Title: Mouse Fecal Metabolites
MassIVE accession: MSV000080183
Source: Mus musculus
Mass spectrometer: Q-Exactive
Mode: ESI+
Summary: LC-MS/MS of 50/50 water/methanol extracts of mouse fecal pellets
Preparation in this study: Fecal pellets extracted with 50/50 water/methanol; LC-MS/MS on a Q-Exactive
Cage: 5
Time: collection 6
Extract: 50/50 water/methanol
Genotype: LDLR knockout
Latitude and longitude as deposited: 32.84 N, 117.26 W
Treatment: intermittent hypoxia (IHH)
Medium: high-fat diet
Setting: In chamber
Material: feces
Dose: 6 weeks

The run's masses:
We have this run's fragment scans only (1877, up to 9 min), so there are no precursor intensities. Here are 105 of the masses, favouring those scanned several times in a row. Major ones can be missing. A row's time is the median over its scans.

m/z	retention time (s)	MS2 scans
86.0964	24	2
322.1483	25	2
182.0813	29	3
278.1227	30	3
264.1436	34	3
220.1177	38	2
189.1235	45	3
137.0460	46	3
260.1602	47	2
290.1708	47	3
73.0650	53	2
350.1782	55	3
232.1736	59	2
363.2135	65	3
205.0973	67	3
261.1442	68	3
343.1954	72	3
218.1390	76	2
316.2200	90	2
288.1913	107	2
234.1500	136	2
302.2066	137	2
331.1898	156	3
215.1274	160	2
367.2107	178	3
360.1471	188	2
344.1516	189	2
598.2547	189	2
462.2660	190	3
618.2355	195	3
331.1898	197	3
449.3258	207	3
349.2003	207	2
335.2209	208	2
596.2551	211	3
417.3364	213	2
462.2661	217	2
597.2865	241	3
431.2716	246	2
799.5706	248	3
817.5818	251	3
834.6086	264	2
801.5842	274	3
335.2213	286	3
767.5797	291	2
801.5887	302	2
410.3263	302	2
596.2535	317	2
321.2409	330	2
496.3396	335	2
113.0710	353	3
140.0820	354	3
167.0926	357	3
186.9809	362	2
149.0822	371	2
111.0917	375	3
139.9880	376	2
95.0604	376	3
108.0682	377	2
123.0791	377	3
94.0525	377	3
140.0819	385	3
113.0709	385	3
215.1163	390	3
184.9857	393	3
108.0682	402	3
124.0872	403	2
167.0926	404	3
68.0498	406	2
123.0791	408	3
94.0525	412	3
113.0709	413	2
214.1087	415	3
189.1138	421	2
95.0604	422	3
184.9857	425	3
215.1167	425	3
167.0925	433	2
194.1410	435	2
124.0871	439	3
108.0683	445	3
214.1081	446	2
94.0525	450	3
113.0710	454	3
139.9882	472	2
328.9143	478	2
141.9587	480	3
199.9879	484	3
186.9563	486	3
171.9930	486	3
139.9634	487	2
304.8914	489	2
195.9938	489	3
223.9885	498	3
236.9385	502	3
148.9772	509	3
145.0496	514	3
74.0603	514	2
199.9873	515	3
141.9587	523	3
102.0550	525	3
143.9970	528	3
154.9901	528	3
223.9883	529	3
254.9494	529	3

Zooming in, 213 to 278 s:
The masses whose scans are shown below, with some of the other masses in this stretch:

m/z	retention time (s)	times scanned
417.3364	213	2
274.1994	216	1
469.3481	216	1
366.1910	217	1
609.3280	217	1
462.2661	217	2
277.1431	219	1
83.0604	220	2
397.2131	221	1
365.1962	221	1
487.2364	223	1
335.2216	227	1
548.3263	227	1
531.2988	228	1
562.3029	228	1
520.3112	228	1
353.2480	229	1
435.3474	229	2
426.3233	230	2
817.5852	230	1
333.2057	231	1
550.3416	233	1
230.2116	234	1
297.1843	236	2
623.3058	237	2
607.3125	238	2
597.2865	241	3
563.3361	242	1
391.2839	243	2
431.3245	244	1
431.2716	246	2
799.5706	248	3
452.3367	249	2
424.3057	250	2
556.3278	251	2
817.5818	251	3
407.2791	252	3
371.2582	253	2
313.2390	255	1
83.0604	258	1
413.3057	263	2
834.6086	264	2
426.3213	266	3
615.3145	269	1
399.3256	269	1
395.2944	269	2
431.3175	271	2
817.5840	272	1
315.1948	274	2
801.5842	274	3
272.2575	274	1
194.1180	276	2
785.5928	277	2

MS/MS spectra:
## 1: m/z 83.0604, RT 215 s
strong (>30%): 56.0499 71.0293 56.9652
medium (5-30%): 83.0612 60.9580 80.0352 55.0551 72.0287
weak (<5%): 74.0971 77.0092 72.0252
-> The ion is C4H7N2+. This scan alone may not settle the call. Much of the strong signal is not assigned to this ion.

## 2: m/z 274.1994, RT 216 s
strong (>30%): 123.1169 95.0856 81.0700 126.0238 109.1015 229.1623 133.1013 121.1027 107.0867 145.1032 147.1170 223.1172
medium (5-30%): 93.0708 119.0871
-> Tentative composition C14H28NO4+. This scan alone may not settle the call.

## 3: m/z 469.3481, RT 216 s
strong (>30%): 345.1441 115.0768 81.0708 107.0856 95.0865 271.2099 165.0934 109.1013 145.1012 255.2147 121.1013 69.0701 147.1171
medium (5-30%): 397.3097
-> By mass alone: 147.1171 C11H15+, 145.1012 C11H13+, 121.1013 C9H13+, 109.1013 C8H13+, 107.0856 C8H11+, 95.0865 C7H11+, 81.0708 C6H9+, 69.0701 C5H9+.

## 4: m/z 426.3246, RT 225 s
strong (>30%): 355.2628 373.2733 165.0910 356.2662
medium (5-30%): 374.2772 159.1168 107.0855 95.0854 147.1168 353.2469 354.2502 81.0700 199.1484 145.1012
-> [M+NH4]+ of C24H40O5; best candidate, uncertain: Muricholic acid, CC(CCC(=O)O)C1CCC2C3C(O)C(O)C4CC(O)CCC4(C)C3CCC12C. This scan alone may not settle the call.
Structure candidates for C24H40O5 [M+NH4]+, most likely first:
- 67% Muricholic acid, CC(CCC(=O)O)C1CCC2C3C(O)C(O)C4CC(O)CCC4(C)C3CCC12C
- 4% CC(CCC(=O)O)C1CCC2C3C(O)CC4CC(O)CCC4(C)C3C(O)CC12C
- 29% none of these
Fragment ions:
- 81.0700: C6H9+
- 95.0854: C7H11+
- 107.0855: C8H11+
- 145.1012: C11H13+
- 147.1168: C11H15+
- 159.1168: C12H15+
- 165.0910: C10H13O2+
- 199.1484: C15H19+
- 355.2628: C24H35O2+
- 373.2733: C24H37O3+ (2 H2O + NH3 lost)

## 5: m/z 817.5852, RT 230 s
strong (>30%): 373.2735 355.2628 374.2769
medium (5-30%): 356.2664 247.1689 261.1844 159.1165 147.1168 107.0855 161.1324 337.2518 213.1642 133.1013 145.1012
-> Elutes with scan 4, and the two masses fit one molecule, C24H40O5, as [M+NH4]+ there and [2M+H]+ here. That would make the ion C48H81O10+.
Fragment ions:
- 107.0855: C8H11+
- 133.1013: C10H13+
- 145.1012: C11H13+
- 147.1168: C11H15+
- 159.1165: C12H15+
- 161.1324: C12H17+
- 213.1642: C16H21+
- 247.1689: C16H23O2+
- 261.1844: C17H25O2+
- 337.2518: C24H33O+
- 355.2628: C24H35O2+
- 373.2735: C24H37O3+

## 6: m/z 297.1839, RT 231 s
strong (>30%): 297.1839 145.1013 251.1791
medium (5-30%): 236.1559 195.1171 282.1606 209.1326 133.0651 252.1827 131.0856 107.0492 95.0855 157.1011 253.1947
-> The ion is C20H25O2+.
Fragment ions:
- 95.0855: C7H11+
- 107.0492: C7H7O+
- 131.0856: C10H11+
- 133.0651: C9H9O+
- 145.1013: C11H13+
- 157.1011: C12H13+
- 195.1171: C15H15+
- 209.1326: C16H17+ (C4H8O2 lost)
- 236.1559: C18H20+•
- 251.1791: C19H23+ (CH2O2 lost)
- 253.1947: C19H25+ (CO2 lost)
- 282.1606: C19H22O2+•
- 297.1839: C20H25O2+ precursor

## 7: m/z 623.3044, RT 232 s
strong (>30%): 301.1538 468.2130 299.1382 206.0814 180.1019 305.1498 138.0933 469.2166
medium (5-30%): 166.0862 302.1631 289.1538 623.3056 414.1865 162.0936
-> Ion C33H43N4O8+, likely [M+H]+ of C33H42N4O8; structure open.
Fragment ions:
- 166.0862: C9H12NO2+
- 180.1019: C10H14NO2+
- 206.0814: C11H12NO3+
- 289.1538: C16H21N2O3+
- 299.1382: C17H19N2O3+
- 301.1538: C17H21N2O3+
- 305.1498: C16H21N2O4+
- 468.2130: C25H30N3O6+
- 623.3056: C33H43N4O8+ precursor

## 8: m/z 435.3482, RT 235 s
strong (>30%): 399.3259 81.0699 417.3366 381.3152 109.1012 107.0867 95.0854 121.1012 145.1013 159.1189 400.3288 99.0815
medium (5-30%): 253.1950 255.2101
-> The ion is C27H47O4+.
Fragment ions:
- 81.0699: C6H9+
- 95.0854: C7H11+
- 99.0815: C6H11O+
- 107.0867: C8H11+
- 109.1012: C8H13+
- 121.1012: C9H13+
- 145.1013: C11H13+
- 381.3152: C27H41O+ (3 H2O lost)
- 399.3259: C27H43O2+ (2 H2O lost)
- 417.3366: C27H45O3+ (H2O lost)

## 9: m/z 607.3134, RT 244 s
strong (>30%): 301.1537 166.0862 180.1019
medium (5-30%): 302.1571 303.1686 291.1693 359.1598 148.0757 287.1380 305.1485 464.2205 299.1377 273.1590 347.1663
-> Ion C33H43N4O7+, likely [M+H]+ of C33H42N4O7; structure open.
Fragment ions:
- 148.0757: C9H10NO+
- 166.0862: C9H12NO2+
- 180.1019: C10H14NO2+
- 273.1590: C16H21N2O2+
- 287.1380: C16H19N2O3+
- 291.1693: C16H23N2O3+
- 299.1377: C17H19N2O3+
- 301.1537: C17H21N2O3+
- 303.1686: C17H23N2O3+
- 305.1485: C16H21N2O4+
- 347.1663: C23H23O3+
- 359.1598: C19H23N2O5+

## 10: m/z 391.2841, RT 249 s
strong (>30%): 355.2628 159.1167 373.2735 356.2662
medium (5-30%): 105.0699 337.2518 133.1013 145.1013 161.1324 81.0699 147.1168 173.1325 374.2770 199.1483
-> The ion is C24H39O4+. Likely class: Steroids and steroid derivatives.
Fragment ions:
- 81.0699: C6H9+
- 105.0699: C8H9+
- 133.1013: C10H13+
- 145.1013: C11H13+
- 147.1168: C11H15+
- 159.1167: C12H15+
- 161.1324: C12H17+
- 173.1325: C13H17+
- 199.1483: C15H19+
- 337.2518: C24H33O+ (3 H2O lost)
- 355.2628: C24H35O2+ (2 H2O lost)
- 373.2735: C24H37O3+ (H2O lost)

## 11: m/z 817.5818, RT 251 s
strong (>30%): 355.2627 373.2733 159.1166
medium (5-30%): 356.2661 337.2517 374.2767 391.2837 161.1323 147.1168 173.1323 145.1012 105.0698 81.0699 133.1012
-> The ion is C48H81O10+.
Fragment ions:
- 81.0699: C6H9+
- 105.0698: C8H9+
- 133.1012: C10H13+
- 145.1012: C11H13+
- 147.1168: C11H15+
- 159.1166: C12H15+
- 161.1323: C12H17+
- 173.1323: C13H17+
- 337.2517: C24H33O+
- 355.2627: C24H35O2+
- 373.2733: C24H37O3+
- 391.2837: C24H39O4+

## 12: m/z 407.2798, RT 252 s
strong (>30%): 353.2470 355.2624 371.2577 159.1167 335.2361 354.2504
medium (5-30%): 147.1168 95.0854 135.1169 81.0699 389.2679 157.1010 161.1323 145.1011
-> [M+H]+ of C24H38O5; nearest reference CC(CCC(=O)O)C1CCC2C3C(=O)C(O)C4CC(O)CCC4(C)C3CCC12C, or a close isomer. Alternative with the same formula: 3-alpha-7-beta-12-keto (CC(CCC(=O)O)C1CCC2C3C(O)CC4CC(O)CCC4(C)C3CC(=O)C12C).
Fragment ions:
- 81.0699: C6H9+
- 95.0854: C7H11+
- 135.1169: C10H15+
- 145.1011: C11H13+
- 147.1168: C11H15+
- 157.1010: C12H13+
- 159.1167: C12H15+
- 161.1323: C12H17+
- 335.2361: C24H31O+
- 353.2470: C24H33O2+ (3 H2O lost)
- 371.2577: C24H35O3+ (2 H2O lost)
- 389.2679: C24H37O4+ (H2O lost)

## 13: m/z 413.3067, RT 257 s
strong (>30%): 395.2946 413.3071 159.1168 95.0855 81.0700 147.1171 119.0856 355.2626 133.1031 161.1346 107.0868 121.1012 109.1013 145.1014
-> The ion is C27H41O3+.
Fragment ions:
- 81.0700: C6H9+
- 95.0855: C7H11+
- 109.1013: C8H13+
- 119.0856: C9H11+
- 121.1012: C9H13+
- 145.1014: C11H13+
- 147.1171: C11H15+
- 159.1168: C12H15+
- 355.2626: C24H35O2+ (C3H6O lost)
- 395.2946: C27H39O2+ (H2O lost)
- 413.3071: C27H41O3+ precursor

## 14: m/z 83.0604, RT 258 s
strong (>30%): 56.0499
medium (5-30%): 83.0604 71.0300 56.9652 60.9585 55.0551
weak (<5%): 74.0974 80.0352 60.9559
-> Ion C4H7N2+, likely [M+H]+ of C4H6N2; structure open.
Structure candidates for C4H6N2 [M+H]+, most likely first:
- 48% Fomepizole, Cc1cn[nH]c1
- 6% 4-methylimidazole, Cc1cnc[nH]1
- 46% none of these
Fragment ions:
- 56.0499: C3H6N+ (HCN lost)
- 83.0604: C4H7N2+ precursor

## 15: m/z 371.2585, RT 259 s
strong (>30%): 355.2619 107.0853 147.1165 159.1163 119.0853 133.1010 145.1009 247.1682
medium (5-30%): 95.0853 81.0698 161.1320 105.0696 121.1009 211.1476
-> Elutes with scan 12, and together they fit one molecule, C24H38O5, as [M+H]+ there and [M+H-2H2O]+ here. That would make the ion C24H35O3+.
Fragment ions:
- 81.0698: C6H9+
- 95.0853: C7H11+
- 105.0696: C8H9+
- 107.0853: C8H11+
- 119.0853: C9H11+
- 121.1009: C9H13+
- 133.1010: C10H13+
- 145.1009: C11H13+
- 147.1165: C11H15+
- 159.1163: C12H15+
- 161.1320: C12H17+
- 211.1476: C16H19+
- 247.1682: C16H23O2+

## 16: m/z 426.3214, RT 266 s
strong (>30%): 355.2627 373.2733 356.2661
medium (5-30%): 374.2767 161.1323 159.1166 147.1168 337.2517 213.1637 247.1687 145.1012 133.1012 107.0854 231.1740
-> Level 2: cholic acid | C24H40O5 | [M+NH4]+ | C1C(O)C2C(CC(O)C3(C)C(C(C)CCC(=O)O)CCC23)C2(C)CCC(O)CC12 A positional isomer or stereoisomer could give the same spectrum.
Fragment ions:
- 107.0854: C8H11+
- 133.1012: C10H13+
- 145.1012: C11H13+
- 147.1168: C11H15+
- 159.1166: C12H15+
- 161.1323: C12H17+
- 213.1637: C16H21+
- 337.2517: C24H33O+
- 355.2627: C24H35O2+
- 373.2733: C24H37O3+ (2 H2O + NH3 lost)

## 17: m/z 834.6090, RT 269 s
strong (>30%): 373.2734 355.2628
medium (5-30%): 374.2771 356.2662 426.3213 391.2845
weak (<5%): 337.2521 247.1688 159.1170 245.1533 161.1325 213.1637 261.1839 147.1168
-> Comes out with scan 16, and together they fit one molecule, C24H40O5, as [M+NH4]+ there and [2M+NH4]+ here. The ion is then C48H84NO10+.
Fragment ions:
- 247.1688: C16H23O2+
- 337.2521: C24H33O+
- 355.2628: C24H35O2+
- 373.2734: C24H37O3+
- 391.2845: C24H39O4+
- 426.3213: C24H44NO5+

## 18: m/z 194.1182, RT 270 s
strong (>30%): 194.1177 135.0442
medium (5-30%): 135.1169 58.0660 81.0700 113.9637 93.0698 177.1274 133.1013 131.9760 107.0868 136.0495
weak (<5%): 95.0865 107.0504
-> The ion is C11H16NO2+.
Fragment ions:
- 58.0660: C3H8N+
- 81.0700: C6H9+
- 93.0698: C7H9+
- 95.0865: C7H11+ (C4H5NO2 lost)
- 133.1013: C10H13+ (CH3NO2 lost)
- 135.0442: C8H7O2+ (C3H9N lost)
- 135.1169: C10H15+ (CHNO2 lost)
- 194.1177: C11H16NO2+ precursor

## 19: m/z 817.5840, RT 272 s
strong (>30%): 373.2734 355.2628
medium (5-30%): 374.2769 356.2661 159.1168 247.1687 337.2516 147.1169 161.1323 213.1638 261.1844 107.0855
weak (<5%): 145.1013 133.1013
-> The ion is C48H81O10+. Likely class: Steroids and steroid derivatives.
Fragment ions:
- 107.0855: C8H11+
- 133.1013: C10H13+
- 145.1013: C11H13+
- 147.1169: C11H15+
- 159.1168: C12H15+
- 161.1323: C12H17+
- 213.1638: C16H21+
- 247.1687: C16H23O2+
- 261.1844: C17H25O2+
- 337.2516: C24H33O+
- 355.2628: C24H35O2+
- 373.2734: C24H37O3+

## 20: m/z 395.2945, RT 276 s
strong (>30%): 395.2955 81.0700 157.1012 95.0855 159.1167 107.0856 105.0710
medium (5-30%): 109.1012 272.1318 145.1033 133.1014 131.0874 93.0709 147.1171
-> The ion is C27H39O2+. Likely class: Steroids and steroid derivatives.
Fragment ions:
- 81.0700: C6H9+
- 93.0709: C7H9+
- 95.0855: C7H11+
- 105.0710: C8H9+
- 107.0856: C8H11+
- 109.1012: C8H13+
- 133.1014: C10H13+
- 147.1171: C11H15+
- 157.1012: C12H13+
- 159.1167: C12H15+
- 395.2955: C27H39O2+ precursor

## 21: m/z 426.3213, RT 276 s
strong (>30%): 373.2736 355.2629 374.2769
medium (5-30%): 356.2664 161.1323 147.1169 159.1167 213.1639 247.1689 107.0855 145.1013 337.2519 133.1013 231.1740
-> C24H40O5, seen as [M+NH4]+. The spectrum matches cholic acid, CC(CCC(=O)O)C1CCC2C3C(O)CC4CC(O)CCC4(C)C3CC(O)C12C (MSI level 2).
Fragment ions:
- 107.0855: C8H11+
- 133.1013: C10H13+
- 145.1013: C11H13+
- 147.1169: C11H15+
- 159.1167: C12H15+
- 161.1323: C12H17+
- 213.1639: C16H21+
- 337.2519: C24H33O+
- 355.2629: C24H35O2+
- 373.2736: C24H37O3+ (2 H2O + NH3 lost)

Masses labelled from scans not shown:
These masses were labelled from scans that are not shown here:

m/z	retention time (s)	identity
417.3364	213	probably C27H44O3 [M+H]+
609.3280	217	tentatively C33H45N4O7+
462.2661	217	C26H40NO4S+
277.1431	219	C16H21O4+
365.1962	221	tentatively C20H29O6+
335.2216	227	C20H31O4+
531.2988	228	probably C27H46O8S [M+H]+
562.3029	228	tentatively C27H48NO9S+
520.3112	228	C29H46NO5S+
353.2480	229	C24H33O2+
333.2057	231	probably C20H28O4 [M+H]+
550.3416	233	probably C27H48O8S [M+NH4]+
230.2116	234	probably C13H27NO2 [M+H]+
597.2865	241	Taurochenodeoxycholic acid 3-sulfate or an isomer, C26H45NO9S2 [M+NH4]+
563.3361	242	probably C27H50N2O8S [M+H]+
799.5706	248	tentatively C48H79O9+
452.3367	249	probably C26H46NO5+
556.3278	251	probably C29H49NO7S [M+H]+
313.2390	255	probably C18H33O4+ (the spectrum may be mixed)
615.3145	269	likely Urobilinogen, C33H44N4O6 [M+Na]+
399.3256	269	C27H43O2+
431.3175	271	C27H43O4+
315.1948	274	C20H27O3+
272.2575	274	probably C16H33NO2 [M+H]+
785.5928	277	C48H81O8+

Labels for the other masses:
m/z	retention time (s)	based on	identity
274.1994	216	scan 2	tentatively C14H28NO4+
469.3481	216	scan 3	not assigned
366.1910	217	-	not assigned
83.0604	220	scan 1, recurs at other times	probably C4H7N2+ (the spectrum may be mixed) (perhaps background, or a peak's tail)
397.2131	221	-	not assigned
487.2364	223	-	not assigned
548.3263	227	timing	probably [M+NH4]+ of the molecule that gives 531.2988 (C27H46O8S)
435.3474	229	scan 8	C27H47O4+
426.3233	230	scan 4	tentatively Muricholic acid, C24H40O5 [M+NH4]+
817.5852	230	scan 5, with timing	probably [2M+H]+ of the molecule that gives 426.3233 (tentatively Muricholic acid)
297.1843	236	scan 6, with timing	probably [M+H-2H2O]+ of the molecule that gives 333.2057 (C20H28O4)
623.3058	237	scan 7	probably C33H42N4O8 [M+H]+
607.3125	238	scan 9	probably C33H42N4O7 [M+H]+
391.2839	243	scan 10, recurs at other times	C24H39O4+ (perhaps background, or a peak's tail)
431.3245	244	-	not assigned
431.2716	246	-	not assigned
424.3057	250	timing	probably [M+NH4]+ of the molecule that gives 407.2791 (C24H38O5)
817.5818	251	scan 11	C48H81O10+
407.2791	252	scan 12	tentatively CC(CCC(=O)O)C1CCC2C3C(=O)C(O)C4CC(O)CCC4(C)C3CCC12C or an isomer, C24H38O5 [M+H]+
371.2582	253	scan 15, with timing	probably [M+H-2H2O]+ of the molecule that gives 407.2791 (C24H38O5)
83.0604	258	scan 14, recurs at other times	probably C4H6N2 [M+H]+ (perhaps background, or a peak's tail)
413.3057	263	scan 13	C27H41O3+
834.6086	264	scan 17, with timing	probably [2M+NH4]+ of the molecule that gives 426.3213 (putatively cholic acid)
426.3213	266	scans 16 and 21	putatively cholic acid, C24H40O5 [M+NH4]+
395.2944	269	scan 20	C27H39O2+
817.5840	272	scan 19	C48H81O10+
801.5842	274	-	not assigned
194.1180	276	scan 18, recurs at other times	C11H16NO2+ (perhaps background, or a peak's tail)

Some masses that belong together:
- At 228 s, 2 masses probably come from one molecule, C27H46O8S: 531.2988 [M+H]+ and 548.3263 [M+NH4]+.
- At 230 s, 2 masses probably come from one molecule, tentatively Muricholic acid (C24H40O5): 426.3233 [M+NH4]+ and 817.5852 [2M+H]+.
- At 231 s, 2 masses probably come from one molecule, C20H28O4: 333.2057 [M+H]+ and 297.1843 [M+H-2H2O]+.
- At 252 s, 3 masses probably come from one molecule, tentatively CC(CCC(=O)O)C1CCC2C3C(=O)C(O)C4CC(O)CCC4(C)C3CCC12C or an isomer (C24H38O5): 407.2791 [M+H]+, 424.3057 [M+NH4]+ and 371.2582 [M+H-2H2O]+.
- At 266 s, 2 masses probably come from one molecule, putatively cholic acid (C24H40O5): 426.3213 [M+NH4]+ and 834.6086 [2M+NH4]+.